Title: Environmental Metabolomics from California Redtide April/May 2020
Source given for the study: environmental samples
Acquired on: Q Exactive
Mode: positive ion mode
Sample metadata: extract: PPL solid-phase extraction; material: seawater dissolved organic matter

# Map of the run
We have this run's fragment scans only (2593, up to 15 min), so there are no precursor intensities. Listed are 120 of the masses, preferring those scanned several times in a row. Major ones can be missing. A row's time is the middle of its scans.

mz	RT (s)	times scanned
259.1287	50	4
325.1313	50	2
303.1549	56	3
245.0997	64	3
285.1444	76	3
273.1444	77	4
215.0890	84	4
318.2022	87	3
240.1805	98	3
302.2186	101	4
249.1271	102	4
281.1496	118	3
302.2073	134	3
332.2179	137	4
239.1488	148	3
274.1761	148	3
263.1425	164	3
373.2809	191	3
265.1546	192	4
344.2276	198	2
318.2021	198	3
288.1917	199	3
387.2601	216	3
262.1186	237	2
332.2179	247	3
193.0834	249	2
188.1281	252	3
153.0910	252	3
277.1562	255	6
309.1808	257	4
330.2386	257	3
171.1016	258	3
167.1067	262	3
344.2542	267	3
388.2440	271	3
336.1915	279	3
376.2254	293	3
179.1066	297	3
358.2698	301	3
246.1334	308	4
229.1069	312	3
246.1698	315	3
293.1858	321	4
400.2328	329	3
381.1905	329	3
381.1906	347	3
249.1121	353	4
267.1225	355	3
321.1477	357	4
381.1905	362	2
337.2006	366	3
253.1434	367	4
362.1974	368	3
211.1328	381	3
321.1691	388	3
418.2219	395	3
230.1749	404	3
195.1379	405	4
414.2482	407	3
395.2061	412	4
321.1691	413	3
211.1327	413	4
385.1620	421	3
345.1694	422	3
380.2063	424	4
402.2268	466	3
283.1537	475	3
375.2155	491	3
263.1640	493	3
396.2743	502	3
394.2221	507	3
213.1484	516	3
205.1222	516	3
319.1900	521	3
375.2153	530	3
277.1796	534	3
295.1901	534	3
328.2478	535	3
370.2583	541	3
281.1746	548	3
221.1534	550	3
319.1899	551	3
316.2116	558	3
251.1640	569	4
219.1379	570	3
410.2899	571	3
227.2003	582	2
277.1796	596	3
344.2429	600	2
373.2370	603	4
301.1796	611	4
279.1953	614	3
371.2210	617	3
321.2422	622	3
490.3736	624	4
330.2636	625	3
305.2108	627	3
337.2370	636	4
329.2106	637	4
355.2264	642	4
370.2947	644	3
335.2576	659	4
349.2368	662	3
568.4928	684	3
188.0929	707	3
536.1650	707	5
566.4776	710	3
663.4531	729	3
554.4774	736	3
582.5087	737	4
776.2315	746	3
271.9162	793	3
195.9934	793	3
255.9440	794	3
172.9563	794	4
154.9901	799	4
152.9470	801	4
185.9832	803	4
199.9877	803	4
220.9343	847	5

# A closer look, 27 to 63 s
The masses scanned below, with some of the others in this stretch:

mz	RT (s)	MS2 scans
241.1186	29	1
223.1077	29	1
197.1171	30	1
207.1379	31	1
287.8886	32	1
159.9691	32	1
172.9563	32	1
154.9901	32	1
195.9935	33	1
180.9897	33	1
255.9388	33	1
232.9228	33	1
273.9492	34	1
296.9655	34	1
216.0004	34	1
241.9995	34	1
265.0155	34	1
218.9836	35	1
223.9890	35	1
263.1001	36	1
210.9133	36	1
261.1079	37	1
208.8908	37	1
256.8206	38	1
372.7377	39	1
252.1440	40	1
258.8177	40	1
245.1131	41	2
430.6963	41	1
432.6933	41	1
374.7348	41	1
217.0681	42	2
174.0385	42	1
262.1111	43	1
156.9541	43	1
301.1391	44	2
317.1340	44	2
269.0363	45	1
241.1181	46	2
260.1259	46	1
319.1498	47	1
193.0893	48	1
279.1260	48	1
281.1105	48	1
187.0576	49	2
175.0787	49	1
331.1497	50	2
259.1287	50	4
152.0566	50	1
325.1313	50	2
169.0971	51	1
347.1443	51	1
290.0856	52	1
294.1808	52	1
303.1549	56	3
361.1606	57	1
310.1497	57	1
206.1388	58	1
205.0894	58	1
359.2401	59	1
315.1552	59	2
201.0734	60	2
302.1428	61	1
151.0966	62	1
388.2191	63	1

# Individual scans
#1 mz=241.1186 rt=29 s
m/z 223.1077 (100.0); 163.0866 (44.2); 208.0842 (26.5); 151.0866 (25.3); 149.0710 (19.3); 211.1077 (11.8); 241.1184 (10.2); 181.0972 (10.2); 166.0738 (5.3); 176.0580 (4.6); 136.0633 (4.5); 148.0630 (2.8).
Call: Ion C11H17N2O4+, likely [M+H]+ of C11H16N2O4; structure open. Likely class: Benzene and substituted derivatives.

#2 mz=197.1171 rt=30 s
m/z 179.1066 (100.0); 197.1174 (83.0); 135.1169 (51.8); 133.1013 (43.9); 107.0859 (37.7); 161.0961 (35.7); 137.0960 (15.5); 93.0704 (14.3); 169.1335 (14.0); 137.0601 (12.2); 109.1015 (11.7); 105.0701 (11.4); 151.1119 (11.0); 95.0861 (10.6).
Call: C11H16O3, seen as [M+H]+. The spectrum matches Loliolide, CC1(C)CC(O)CC2(C)OC(=O)C=C12 (MSI level 2). Belongs to Organoheterocyclic compounds / Benzofurans.

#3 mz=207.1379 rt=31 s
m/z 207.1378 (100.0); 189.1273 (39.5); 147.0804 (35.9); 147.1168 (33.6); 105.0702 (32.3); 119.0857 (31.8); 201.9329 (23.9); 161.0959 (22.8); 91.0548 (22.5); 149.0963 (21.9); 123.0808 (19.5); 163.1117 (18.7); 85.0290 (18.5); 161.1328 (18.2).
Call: Composition C13H19O2+; not identified further.

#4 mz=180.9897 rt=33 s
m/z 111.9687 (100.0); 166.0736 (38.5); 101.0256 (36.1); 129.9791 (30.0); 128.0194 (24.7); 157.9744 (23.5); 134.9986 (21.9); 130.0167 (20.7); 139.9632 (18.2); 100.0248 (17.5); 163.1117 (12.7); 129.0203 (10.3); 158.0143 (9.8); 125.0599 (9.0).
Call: Unknown.

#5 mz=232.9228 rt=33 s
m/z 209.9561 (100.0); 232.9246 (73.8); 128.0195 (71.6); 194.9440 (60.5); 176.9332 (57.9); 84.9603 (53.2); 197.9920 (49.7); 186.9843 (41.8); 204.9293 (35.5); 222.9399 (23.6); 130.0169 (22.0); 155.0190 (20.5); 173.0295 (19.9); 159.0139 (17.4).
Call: Likely inorganic or metal-containing ion. This scan alone may not settle the call.

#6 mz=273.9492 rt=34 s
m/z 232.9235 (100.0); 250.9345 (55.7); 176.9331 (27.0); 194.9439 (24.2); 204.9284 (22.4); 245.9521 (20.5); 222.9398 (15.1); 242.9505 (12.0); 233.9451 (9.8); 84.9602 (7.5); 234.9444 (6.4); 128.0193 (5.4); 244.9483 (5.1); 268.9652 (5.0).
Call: Likely inorganic or metal-containing ion.

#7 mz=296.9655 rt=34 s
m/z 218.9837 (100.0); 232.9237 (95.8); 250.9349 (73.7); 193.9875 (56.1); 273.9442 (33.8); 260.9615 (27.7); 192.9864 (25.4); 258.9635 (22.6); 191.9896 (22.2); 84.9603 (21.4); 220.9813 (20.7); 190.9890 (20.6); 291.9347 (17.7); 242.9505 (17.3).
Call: Likely inorganic or metal-containing ion.

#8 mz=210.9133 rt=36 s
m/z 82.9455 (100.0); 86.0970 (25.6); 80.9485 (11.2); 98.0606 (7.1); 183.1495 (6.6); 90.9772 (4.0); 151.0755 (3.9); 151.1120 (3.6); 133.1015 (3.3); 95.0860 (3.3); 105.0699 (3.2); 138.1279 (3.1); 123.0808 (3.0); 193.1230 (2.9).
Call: Unassigned.

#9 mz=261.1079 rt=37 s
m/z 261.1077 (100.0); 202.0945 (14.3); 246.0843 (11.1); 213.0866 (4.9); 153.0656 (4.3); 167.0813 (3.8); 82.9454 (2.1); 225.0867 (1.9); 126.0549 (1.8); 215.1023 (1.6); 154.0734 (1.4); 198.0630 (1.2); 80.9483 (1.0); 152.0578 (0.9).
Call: Ion C10H17N2O6+, likely [M+H]+ of C10H16N2O6; structure open.
Ranked candidates for C10H16N2O6 [M+H]+: COC1=C(N)CC(O)(CO)C(O)C1=NCC(=O)O (in silico): 12%; COC1=C(N)C(O)C(O)(CO)CC1=NCC(=O)O (in silico): 7%; something else: 81%

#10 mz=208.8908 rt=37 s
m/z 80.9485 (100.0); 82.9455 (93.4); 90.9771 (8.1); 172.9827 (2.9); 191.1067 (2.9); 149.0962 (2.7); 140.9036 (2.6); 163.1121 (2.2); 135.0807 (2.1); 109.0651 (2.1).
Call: Likely inorganic or metal-containing ion.

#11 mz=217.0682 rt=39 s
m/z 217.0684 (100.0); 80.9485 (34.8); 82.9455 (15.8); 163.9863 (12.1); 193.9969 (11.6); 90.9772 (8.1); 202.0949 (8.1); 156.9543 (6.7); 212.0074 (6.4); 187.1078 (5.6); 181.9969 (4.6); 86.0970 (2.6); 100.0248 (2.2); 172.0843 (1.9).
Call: Ion formula probably C7H14NaO6+. This scan alone may not settle the call.

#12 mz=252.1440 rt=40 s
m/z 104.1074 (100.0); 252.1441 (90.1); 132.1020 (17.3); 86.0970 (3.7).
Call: Ion formula probably C10H22NO6+.

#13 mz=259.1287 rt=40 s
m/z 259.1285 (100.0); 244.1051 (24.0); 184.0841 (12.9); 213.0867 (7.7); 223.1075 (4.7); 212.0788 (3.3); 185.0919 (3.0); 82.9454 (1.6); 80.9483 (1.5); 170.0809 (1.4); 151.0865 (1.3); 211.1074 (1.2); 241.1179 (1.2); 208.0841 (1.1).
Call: Ion C11H19N2O5+, likely [M+H]+ of C11H18N2O5; structure open.
Ranked candidates for C11H18N2O5 [M+H]+: aplysiapalythine C, CN=C1CC(O)(CO)CC(NCC(=O)O)=C1OC: 29%; COC1=C(NC=C(O)CO)CC(O)(CO)CC1=N (in silico): 6%; something else: 65%

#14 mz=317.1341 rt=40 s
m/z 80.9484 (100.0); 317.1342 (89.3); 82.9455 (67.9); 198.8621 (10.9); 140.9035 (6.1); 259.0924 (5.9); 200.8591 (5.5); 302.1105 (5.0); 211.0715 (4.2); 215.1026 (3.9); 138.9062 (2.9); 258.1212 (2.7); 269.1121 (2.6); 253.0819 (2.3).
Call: Composition C13H21N2O7+; not identified further. This scan alone may not settle the call. Much of the strong signal is not assigned to this ion.

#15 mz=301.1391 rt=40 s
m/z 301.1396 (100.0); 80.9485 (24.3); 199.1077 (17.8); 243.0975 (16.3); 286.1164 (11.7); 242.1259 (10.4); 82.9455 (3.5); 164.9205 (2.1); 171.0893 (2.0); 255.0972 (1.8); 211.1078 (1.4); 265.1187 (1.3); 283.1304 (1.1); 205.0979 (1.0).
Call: Ion C13H21N2O6+, likely [M+H]+ of C13H20N2O6; structure open. Likely class: Carboxylic acids and derivatives.

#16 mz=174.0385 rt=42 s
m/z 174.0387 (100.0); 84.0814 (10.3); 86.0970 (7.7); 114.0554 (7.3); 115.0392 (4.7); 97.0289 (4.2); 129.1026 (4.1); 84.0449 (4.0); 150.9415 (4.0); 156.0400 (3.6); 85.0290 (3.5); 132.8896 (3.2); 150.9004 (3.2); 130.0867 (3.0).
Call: Ion formula probably C5H5N5NaO+. This ion alone may not settle the call.

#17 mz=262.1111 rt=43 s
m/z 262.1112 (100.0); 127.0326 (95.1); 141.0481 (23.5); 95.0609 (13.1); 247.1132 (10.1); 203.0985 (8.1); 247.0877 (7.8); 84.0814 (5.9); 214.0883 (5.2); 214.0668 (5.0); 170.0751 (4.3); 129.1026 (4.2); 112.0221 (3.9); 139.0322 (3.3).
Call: Fragments with one fitting formula: 95.0609 C5H7N2+, 84.0814 C5H10N+.

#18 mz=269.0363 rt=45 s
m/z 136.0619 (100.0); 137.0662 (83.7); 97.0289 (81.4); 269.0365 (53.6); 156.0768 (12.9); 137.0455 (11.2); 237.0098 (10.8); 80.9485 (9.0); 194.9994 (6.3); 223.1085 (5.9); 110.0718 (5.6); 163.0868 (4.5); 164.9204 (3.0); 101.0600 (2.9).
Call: Neutral losses: CH4O to 237.0098.

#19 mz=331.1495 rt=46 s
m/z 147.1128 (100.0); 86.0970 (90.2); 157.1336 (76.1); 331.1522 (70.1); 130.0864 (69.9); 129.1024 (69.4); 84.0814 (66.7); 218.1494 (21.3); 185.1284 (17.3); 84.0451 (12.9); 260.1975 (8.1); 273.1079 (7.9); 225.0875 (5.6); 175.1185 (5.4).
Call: Ion C14H23N2O7+, likely [M+H]+ of C14H22N2O7; structure open.

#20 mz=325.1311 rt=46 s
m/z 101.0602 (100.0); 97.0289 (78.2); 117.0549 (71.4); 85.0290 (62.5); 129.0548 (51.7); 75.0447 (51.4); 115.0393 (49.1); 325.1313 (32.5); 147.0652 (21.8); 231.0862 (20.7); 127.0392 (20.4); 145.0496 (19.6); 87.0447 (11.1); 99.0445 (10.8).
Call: Candidate ion formulas, none certain: C13H25O7S+ 0.73; C15H22N2O4P+ 0.27. The first would be C13H24O7S as [M+H]+. Fragments with one fitting formula: 129.0548 C6H9O3+, 117.0549 C5H9O3+, 101.0602 C5H9O2+, 97.0289 C5H5O2+, 85.0290 C4H5O2+.

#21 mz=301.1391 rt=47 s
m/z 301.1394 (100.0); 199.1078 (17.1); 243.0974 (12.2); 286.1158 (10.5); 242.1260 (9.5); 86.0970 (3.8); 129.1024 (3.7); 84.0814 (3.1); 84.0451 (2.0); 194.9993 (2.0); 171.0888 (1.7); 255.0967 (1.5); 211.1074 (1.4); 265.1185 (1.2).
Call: Ion C13H21N2O6+, likely [M+H]+ of C13H20N2O6; structure open. Likely class: Carboxylic acids and derivatives.

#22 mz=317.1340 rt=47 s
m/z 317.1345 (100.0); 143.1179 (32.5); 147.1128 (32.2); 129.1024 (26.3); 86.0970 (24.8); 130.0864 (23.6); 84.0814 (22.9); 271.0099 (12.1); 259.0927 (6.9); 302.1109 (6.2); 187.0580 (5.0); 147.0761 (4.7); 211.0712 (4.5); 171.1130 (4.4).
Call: Ion C13H21N2O7+, likely [M+H]+ of C13H20N2O7; structure open. Likely class: Carboxylic acids and derivatives.

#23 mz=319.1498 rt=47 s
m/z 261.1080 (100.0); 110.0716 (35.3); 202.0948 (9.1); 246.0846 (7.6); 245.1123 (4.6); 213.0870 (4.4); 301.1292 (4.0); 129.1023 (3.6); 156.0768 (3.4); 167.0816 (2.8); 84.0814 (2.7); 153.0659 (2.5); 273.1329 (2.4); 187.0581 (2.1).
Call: Ion formula probably C13H23N2O7+. This ion alone may not settle the call.

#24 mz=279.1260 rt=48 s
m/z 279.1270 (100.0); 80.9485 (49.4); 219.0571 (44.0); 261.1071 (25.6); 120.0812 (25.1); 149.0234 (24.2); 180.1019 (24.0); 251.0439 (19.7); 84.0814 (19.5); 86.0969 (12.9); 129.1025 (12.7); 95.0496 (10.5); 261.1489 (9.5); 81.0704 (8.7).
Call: Fragments with one fitting formula: 120.0812 C8H10N+, 95.0496 C6H7O+, 86.0969 C5H12N+, 84.0814 C5H10N+, 81.0704 C6H9+.

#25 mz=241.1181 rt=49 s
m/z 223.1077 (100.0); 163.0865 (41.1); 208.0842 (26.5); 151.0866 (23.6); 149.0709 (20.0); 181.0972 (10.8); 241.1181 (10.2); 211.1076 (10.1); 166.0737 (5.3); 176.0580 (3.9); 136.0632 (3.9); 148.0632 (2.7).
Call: Ion C11H17N2O4+, likely [M+H]+ of C11H16N2O4; structure open.

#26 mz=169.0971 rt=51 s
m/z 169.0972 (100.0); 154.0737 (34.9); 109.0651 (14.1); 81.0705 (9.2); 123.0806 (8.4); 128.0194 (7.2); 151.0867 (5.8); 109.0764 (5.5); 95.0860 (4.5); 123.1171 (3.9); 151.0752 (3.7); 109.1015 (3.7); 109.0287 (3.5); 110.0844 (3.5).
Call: Ion C8H13N2O2+, likely [M+H]+ of C8H12N2O2; structure open.

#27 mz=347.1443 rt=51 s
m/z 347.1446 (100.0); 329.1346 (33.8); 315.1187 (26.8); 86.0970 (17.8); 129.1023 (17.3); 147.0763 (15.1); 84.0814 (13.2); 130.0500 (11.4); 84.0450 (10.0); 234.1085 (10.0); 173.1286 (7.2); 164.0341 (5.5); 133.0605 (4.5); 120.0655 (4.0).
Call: Ion formula probably C14H23N2O8+. Likely class: Carboxylic acids and derivatives.

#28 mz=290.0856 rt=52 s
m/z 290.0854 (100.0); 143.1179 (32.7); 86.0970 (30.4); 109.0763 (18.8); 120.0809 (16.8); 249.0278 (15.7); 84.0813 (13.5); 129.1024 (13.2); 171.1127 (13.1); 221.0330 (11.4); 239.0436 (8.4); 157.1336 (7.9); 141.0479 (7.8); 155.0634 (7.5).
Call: Ion formula probably C10H13N5NaO4+. This ion alone may not settle the call.

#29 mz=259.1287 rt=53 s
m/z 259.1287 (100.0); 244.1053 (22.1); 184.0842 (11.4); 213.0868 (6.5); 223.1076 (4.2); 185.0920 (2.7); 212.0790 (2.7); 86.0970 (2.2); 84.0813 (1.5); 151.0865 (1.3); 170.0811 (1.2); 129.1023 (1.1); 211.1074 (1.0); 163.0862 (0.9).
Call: Composition C11H19N2O5+; not identified further.

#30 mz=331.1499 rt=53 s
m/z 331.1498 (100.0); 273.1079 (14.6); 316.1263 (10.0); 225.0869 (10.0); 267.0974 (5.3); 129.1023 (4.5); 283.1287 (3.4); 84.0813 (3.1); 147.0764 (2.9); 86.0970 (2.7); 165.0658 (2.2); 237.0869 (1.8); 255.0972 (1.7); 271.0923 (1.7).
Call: Ion C14H23N2O7+, likely [M+H]+ of C14H22N2O7; structure open. Likely class: Carboxylic acids and derivatives.
Ranked candidates for C14H22N2O7 [M+H]+: Euhalothece-362, COC1=C(NC(C)C(=O)O)CC(O)(CO)CC1=NC=C(O)CO: 9%; COC1=C(NCCCC(=O)O)CC(O)(CO)CC1=NCC(=O)O: 9%; COC1=C(NC=CCO)CC(O)(CO)CC1=NC(CO)C(=O)O (in silico): 5%; something else: 77%

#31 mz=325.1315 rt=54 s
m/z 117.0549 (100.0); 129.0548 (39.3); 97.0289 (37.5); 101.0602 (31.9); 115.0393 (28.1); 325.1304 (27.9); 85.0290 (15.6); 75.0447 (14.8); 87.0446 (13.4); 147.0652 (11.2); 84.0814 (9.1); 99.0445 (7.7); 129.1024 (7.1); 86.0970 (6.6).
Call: Candidate ion formulas, none certain: C15H22N2O4P+ 0.16. Fragments with one fitting formula: 129.0548 C6H9O3+, 117.0549 C5H9O3+, 115.0393 C5H7O3+, 101.0602 C5H9O2+, 97.0289 C5H5O2+.

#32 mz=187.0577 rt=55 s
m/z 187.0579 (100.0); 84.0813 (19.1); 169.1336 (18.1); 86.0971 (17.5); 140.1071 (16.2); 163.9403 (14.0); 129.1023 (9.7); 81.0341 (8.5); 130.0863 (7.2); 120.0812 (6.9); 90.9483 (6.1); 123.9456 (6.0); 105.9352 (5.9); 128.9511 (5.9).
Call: Unassigned.

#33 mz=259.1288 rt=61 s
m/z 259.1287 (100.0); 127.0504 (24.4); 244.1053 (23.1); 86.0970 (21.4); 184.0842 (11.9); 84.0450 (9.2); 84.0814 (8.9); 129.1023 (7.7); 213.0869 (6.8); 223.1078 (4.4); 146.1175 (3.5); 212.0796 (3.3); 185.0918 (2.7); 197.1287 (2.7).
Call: Ion C11H19N2O5+, likely [M+H]+ of C11H18N2O5; structure open. Likely class: Carboxylic acids and derivatives.

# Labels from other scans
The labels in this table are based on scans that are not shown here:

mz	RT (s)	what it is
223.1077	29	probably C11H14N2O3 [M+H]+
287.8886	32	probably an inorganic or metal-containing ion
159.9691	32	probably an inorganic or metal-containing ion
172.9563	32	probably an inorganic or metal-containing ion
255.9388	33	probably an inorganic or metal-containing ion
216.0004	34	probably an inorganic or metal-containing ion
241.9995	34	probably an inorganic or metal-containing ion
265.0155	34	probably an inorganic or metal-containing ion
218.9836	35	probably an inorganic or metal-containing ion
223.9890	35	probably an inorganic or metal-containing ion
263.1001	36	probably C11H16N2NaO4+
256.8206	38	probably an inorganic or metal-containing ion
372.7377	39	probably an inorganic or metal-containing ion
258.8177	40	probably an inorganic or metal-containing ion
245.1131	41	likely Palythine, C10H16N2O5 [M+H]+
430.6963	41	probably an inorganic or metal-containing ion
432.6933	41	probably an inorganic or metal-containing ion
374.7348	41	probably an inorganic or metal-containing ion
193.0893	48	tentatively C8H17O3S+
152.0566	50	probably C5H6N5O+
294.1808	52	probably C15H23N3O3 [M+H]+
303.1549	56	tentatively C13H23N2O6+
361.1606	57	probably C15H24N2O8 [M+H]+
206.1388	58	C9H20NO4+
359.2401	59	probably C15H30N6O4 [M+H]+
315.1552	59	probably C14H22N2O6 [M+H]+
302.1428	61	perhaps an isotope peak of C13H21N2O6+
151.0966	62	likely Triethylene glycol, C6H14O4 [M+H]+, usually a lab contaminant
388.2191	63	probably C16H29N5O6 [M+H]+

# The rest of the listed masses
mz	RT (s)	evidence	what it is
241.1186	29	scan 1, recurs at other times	probably C11H16N2O4 [M+H]+ (perhaps background, or a peak's tail)
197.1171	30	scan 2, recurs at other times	putatively Loliolide, C11H16O3 [M+H]+ (perhaps background, or a peak's tail)
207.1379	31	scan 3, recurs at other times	C13H19O2+ (perhaps background, or a peak's tail)
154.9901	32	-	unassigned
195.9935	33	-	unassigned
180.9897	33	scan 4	unassigned
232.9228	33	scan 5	probably an inorganic or metal-containing ion
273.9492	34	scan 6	probably an inorganic or metal-containing ion
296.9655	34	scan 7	probably an inorganic or metal-containing ion
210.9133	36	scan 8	unassigned
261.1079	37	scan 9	probably C10H16N2O6 [M+H]+
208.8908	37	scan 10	probably an inorganic or metal-containing ion
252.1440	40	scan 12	tentatively C10H22NO6+
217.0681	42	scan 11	tentatively C7H14NaO6+
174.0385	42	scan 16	tentatively C5H5N5NaO+
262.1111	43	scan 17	unassigned
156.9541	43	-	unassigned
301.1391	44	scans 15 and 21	probably C13H20N2O6 [M+H]+
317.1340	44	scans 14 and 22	probably C13H20N2O7 [M+H]+
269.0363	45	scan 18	unassigned
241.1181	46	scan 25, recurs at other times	probably C11H16N2O4 [M+H]+ (perhaps background, or a peak's tail)
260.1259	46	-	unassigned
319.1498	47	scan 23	tentatively C13H23N2O7+
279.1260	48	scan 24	unassigned
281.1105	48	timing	probably [M+Na]+ of the molecule that gives 259.1287 (C11H18N2O5)
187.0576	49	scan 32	unassigned
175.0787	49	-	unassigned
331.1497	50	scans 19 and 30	probably C14H22N2O7 [M+H]+
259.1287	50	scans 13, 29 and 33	probably C11H18N2O5 [M+H]+
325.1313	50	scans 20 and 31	unassigned
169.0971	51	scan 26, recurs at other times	probably C8H12N2O2 [M+H]+ (perhaps background, or a peak's tail)
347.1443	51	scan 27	tentatively C14H23N2O8+
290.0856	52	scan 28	tentatively C10H13N5NaO4+
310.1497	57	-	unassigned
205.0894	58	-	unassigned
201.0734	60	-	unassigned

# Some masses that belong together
- At 50 s, 2 masses probably come from one molecule, C11H18N2O5: 259.1287 [M+H]+ and 281.1105 [M+Na]+.